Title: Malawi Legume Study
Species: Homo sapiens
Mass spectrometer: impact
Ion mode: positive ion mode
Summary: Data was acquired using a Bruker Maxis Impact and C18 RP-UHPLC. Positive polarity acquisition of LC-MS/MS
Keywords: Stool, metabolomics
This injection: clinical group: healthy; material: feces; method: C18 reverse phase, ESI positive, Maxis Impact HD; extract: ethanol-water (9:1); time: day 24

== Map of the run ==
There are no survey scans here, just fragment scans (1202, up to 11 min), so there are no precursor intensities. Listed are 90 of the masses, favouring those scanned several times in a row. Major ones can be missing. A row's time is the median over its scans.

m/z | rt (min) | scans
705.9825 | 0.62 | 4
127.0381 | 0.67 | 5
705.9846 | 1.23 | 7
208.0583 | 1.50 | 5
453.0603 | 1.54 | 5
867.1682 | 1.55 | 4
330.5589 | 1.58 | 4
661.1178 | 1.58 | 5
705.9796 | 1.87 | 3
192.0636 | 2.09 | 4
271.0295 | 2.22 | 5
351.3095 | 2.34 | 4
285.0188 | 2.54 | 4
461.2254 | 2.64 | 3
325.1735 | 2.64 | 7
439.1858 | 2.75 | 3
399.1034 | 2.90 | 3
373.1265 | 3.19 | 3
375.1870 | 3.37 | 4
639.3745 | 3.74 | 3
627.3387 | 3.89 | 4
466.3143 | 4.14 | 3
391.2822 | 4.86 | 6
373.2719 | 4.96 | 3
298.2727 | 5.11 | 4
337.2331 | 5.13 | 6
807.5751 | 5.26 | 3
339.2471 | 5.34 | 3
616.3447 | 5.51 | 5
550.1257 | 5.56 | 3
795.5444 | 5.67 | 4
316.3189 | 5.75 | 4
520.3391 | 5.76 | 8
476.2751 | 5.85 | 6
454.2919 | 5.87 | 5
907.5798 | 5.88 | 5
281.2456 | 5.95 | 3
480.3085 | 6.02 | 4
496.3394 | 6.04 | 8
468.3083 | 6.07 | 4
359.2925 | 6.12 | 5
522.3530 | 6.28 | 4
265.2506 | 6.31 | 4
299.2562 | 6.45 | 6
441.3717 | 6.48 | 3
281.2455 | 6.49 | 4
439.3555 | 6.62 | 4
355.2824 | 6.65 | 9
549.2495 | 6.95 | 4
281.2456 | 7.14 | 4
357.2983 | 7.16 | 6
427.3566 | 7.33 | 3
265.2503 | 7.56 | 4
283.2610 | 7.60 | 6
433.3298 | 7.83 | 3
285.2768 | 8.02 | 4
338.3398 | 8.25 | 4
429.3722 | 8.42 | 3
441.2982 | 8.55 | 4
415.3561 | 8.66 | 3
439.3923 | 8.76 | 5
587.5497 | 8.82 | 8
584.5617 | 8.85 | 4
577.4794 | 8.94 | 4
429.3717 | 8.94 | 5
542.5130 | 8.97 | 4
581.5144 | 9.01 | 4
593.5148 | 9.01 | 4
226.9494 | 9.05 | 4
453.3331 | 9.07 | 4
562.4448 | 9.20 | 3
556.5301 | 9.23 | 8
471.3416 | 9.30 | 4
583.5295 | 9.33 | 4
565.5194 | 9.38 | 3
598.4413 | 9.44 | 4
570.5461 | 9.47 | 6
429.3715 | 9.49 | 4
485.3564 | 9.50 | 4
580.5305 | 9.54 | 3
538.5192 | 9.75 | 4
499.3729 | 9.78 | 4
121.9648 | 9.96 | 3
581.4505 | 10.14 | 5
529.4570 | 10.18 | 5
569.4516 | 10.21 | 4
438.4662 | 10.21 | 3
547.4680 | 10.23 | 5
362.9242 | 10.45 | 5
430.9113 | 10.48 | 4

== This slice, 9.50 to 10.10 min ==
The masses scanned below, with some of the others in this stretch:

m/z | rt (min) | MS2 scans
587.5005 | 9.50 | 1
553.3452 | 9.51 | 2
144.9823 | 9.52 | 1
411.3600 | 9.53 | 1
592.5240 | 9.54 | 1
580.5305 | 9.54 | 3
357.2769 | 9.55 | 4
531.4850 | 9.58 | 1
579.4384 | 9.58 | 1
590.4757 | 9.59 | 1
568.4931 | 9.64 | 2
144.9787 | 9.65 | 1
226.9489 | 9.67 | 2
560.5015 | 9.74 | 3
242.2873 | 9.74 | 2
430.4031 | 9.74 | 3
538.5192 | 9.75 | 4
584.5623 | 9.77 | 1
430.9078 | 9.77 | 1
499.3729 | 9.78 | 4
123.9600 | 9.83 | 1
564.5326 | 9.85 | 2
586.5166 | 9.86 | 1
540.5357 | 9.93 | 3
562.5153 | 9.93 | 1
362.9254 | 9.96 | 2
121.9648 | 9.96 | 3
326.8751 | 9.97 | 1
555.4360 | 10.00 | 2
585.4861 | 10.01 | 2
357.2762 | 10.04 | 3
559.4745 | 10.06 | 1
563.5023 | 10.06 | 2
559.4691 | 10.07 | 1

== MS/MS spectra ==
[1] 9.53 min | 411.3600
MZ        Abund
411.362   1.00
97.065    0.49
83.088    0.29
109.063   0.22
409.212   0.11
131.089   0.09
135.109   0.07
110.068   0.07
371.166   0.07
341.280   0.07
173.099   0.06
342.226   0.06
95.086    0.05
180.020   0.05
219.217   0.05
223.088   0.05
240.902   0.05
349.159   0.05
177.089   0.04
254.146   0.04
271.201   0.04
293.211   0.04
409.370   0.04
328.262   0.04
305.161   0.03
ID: Ion formula probably C29H47O+. This scan alone may not settle the call.

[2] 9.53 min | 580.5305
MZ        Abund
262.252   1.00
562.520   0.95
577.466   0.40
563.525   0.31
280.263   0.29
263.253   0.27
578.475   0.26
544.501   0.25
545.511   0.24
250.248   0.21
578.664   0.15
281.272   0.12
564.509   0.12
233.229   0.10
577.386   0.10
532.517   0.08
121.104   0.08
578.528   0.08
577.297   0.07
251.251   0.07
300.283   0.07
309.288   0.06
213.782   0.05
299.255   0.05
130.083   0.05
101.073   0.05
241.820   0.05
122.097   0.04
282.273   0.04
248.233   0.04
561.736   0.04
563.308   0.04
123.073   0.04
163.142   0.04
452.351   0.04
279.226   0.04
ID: A weak lead: Cer 36:2;O3, C36H69NO4, [M+H]+.
Fragment ions:
- 562.520: C36H68NO3+ (loss of H2O)
- 544.501: C36H66NO2+ (loss of 2 H2O)
- 299.255: C18H35O3+
- 280.263: C18H34NO+
- 262.252: C18H32N+
- 122.097: C8H12N+

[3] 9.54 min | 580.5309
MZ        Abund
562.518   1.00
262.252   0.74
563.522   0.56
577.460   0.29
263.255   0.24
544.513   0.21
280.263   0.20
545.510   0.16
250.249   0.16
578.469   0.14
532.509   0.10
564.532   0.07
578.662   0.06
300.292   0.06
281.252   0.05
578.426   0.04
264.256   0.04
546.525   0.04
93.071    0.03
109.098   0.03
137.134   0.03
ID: A weak lead: Cer 36:2;O3, C36H69NO4, [M+H]+. This scan alone may not settle the call.
Fragment ions:
- 562.518: C36H68NO3+ (loss of H2O)
- 532.509: C35H66NO2+ (loss of CH4O2)
- 280.263: C18H34NO+
- 262.252: C18H32N+
- 250.249: C17H32N+

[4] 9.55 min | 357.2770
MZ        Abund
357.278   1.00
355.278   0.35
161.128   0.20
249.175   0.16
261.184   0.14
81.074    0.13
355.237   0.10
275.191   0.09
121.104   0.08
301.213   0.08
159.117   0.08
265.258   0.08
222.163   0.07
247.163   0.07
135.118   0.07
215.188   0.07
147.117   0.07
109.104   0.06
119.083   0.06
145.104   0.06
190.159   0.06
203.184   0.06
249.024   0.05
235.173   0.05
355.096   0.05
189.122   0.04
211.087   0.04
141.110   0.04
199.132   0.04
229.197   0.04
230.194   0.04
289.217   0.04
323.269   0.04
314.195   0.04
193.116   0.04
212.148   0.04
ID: Ion formula probably C24H37O2+. This scan alone may not settle the call.

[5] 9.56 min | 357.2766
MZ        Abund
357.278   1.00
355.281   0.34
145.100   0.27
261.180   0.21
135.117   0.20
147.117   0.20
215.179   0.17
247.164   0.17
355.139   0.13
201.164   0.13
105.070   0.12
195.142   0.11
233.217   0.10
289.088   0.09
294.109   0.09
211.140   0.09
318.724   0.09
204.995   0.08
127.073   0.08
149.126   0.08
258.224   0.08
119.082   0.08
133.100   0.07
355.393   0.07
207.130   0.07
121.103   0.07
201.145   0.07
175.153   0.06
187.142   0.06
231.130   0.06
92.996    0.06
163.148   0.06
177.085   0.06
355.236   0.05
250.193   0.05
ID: Ion formula probably C24H37O2+.

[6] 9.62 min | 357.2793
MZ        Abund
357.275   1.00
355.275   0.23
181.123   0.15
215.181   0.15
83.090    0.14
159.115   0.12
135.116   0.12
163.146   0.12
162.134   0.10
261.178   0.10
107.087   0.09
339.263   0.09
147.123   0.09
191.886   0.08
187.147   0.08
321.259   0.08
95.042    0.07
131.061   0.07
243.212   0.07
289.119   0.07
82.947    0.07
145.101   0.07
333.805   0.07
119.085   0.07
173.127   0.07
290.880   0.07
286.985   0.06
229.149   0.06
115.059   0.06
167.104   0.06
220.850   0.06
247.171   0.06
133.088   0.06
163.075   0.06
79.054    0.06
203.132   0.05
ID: Composition C24H37O2+; not identified further. This scan alone may not settle the call.

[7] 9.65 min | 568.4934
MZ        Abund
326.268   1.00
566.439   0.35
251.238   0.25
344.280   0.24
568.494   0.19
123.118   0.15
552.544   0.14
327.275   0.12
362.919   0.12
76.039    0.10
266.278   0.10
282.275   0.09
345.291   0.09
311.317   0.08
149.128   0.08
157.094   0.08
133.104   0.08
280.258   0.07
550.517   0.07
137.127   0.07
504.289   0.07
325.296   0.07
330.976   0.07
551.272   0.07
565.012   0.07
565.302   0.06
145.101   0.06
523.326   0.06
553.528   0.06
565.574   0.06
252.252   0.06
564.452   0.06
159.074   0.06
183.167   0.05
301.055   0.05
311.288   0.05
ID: Ion formula probably C34H66NO5+. This scan alone may not settle the call.
Possible structures for C34H65NO5 [M+H]+ (probability):
- CC(C)CCCCCCCCCCCC(=O)OC(CCCCCCCCCCCC(C)C)CC(=O)NCC(=O)O, p=0.10
- 3-[6-(decanoylamino)hexanoyloxy]octadecanoic acid, CCCCCCCCCCCCCCCC(CC(=O)O)OC(=O)CCCCCNC(=O)CCCCCCCCC, p=0.03
- other, p=0.87
Fragment ions:
- 568.494: C34H66NO5+ precursor
- 344.280: C19H38NO4+
- 326.268: C19H36NO3+
- 282.275: C18H36NO+
- 251.238: C17H31O+
- 145.101: C11H13+
- 123.118: C9H15+
- 76.039: C2H6NO2+

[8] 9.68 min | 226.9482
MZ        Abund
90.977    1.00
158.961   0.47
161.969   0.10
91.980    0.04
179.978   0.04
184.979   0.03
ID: Reads as salt cluster ion (C3HO4F3Na3+). This scan alone may not settle the call.

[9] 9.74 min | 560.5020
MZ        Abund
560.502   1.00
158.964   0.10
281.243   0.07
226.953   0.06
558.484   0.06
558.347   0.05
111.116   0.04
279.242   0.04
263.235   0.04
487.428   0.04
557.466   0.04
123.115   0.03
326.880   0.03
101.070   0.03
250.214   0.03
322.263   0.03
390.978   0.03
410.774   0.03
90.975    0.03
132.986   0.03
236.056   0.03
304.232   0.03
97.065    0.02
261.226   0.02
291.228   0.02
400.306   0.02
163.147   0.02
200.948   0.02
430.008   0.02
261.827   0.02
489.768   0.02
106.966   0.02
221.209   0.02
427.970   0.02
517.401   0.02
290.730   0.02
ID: Ion formula probably C36H66NO3+. This scan alone may not settle the call.

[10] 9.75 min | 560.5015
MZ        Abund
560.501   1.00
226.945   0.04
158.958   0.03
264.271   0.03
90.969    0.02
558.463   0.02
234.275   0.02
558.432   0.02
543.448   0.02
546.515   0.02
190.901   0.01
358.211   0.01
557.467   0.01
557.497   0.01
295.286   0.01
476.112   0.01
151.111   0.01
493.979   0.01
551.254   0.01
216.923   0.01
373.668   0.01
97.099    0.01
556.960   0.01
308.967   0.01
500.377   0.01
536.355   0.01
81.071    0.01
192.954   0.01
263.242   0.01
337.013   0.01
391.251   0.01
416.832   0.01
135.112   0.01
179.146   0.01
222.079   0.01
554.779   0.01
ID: Ion formula probably C36H66NO3+. This scan alone may not settle the call.

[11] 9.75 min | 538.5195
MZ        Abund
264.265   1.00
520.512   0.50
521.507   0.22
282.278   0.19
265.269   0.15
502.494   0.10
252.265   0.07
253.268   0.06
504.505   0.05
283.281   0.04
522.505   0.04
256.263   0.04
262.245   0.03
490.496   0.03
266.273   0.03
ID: [M+H]+ of Cer 18:1;O2/16:0, C34H67NO3; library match, given at the level the spectrum supports.
Fragment ions:
- 520.512: C34H66NO2+ (loss of H2O)
- 502.494: C34H64NO+ (loss of 2 H2O)
- 490.496: C33H64NO+ (loss of CH4O2)
- 282.278: C18H36NO+
- 264.265: C18H34N+
- 256.263: C16H34NO+
- 252.265: C17H34N+

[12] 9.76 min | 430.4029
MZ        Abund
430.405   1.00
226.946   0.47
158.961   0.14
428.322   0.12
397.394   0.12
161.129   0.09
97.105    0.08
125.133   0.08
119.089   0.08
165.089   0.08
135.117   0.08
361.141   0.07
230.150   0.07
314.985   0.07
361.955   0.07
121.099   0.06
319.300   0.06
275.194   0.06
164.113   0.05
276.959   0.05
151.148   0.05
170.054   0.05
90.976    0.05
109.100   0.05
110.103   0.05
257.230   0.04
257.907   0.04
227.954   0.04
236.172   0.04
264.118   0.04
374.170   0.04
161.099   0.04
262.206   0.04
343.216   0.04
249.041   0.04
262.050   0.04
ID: Ion formula probably C29H52NO+. Another ion of the same compound would help confirm this.

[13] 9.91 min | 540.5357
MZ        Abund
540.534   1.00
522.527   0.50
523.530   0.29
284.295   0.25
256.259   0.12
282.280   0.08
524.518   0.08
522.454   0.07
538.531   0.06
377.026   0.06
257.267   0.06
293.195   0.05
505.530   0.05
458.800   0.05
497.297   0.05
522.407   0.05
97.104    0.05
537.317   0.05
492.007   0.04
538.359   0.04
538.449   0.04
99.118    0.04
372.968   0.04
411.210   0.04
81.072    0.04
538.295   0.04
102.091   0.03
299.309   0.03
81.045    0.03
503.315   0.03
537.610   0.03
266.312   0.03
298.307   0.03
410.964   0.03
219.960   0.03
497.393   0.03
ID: Ion formula probably C34H70NO3+.
Fragment ions:
- 540.534: C34H70NO3+ precursor
- 522.527: C34H68NO2+ (loss of H2O)
- 298.307: C19H40NO+
- 284.295: C18H38NO+
- 282.280: C18H36NO+
- 102.091: C5H12NO+
- 99.118: C7H15+

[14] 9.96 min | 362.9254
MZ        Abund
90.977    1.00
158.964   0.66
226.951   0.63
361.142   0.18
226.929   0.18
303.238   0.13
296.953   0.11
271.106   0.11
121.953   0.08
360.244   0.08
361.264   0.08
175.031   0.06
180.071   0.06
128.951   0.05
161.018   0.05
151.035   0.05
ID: Reads as salt cluster ion.

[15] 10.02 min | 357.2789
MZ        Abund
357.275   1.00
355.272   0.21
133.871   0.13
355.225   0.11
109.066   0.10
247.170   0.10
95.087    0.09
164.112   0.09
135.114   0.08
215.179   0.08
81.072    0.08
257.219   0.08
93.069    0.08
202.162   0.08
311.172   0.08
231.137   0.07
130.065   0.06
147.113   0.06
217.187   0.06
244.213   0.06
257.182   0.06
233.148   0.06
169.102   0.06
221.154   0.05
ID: Ion formula probably C24H37O2+. This scan alone may not settle the call.

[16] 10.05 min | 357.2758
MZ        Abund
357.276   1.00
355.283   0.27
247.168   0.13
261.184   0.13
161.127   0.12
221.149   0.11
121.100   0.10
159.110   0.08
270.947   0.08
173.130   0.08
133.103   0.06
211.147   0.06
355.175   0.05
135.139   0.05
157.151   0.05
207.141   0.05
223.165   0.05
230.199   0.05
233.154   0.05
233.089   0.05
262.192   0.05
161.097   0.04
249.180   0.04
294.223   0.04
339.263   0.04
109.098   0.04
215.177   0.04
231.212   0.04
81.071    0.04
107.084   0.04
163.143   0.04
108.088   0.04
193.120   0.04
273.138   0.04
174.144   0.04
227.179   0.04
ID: Ion formula probably C24H37O2+.

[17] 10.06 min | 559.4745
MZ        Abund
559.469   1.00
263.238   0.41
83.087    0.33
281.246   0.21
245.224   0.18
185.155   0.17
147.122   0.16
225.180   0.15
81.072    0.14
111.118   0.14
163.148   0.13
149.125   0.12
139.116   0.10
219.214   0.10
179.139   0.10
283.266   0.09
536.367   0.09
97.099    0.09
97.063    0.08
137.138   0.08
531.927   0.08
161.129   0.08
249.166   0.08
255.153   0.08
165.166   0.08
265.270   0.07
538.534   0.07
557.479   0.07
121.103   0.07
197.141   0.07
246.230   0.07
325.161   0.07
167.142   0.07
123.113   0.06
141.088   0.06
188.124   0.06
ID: Ion formula probably C36H63O4+. This scan alone may not settle the call.

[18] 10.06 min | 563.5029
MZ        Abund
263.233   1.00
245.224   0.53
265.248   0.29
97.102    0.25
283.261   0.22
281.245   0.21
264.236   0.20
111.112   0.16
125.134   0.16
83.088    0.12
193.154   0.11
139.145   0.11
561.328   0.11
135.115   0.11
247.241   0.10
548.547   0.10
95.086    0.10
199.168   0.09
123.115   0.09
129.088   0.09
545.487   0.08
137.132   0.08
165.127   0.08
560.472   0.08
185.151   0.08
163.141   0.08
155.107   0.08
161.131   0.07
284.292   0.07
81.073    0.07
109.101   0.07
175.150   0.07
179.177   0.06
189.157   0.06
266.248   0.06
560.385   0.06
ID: Composition C36H67O4+; not identified further. This scan alone may not settle the call.
Fragment ions:
- 545.487: C36H65O3+ (loss of H2O)
- 283.261: C18H35O2+
- 281.245: C18H33O2+
- 265.248: C18H33O+
- 263.233: C18H31O+
- 247.241: C18H31+
- 245.224: C18H29+
- 199.168: C12H23O2+
- 185.151: C11H21O2+
- 179.177: C13H23+
- 165.127: C11H17O+
- 161.131: C12H17+
- 155.107: C9H15O2+
- 137.132: C10H17+
- 135.115: C10H15+
- 123.115: C9H15+
- 109.101: C8H13+
- 97.102: C7H13+
- 95.086: C7H11+

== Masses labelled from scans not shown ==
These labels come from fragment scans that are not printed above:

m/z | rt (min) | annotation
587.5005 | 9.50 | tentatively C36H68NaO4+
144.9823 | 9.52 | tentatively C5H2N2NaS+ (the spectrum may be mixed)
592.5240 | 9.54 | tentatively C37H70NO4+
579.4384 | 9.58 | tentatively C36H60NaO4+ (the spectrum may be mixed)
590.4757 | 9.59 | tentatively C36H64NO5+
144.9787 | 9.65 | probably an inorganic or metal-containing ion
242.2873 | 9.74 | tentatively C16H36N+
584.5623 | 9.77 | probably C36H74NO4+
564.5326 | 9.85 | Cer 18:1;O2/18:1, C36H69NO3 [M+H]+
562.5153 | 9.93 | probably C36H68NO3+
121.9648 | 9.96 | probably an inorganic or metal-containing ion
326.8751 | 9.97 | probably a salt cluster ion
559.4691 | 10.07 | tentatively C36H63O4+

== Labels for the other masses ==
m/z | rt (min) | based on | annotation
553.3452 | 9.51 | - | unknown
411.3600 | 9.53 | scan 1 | tentatively C29H47O+
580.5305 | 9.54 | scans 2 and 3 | tentatively Cer 36:2;O3, C36H69NO4 [M+H]+
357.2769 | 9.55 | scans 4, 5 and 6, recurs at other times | tentatively C24H37O2+ (perhaps background, or a peak's tail)
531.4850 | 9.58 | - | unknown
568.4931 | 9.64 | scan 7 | tentatively C34H66NO5+
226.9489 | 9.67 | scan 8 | probably a salt cluster ion
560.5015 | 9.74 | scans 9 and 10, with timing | tentatively C36H66NO3+, though it may just be [M+Na]+ of the molecule that gives 538.5192 (putatively Cer 18:1;O2/16:0)
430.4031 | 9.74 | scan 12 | tentatively C29H52NO+
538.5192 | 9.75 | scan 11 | putatively Cer 18:1;O2/16:0, C34H67NO3 [M+H]+
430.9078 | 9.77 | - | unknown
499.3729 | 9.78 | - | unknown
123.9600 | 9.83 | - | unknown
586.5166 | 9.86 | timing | probably [M+Na]+ of the molecule that gives 564.5326 (Cer 18:1;O2/18:1)
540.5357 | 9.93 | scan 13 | tentatively C34H70NO3+
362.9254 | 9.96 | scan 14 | probably a salt cluster ion
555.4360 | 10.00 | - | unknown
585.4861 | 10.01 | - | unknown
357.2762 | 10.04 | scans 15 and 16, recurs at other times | tentatively C24H37O2+ (perhaps background, or a peak's tail)
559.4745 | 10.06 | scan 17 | tentatively C36H63O4+
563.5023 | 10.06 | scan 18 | probably C36H67O4+

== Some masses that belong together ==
- At 9.85 min, 2 masses probably come from one molecule, Cer 18:1;O2/18:1 (C36H69NO3): 564.5326 [M+H]+ and 586.5166 [M+Na]+.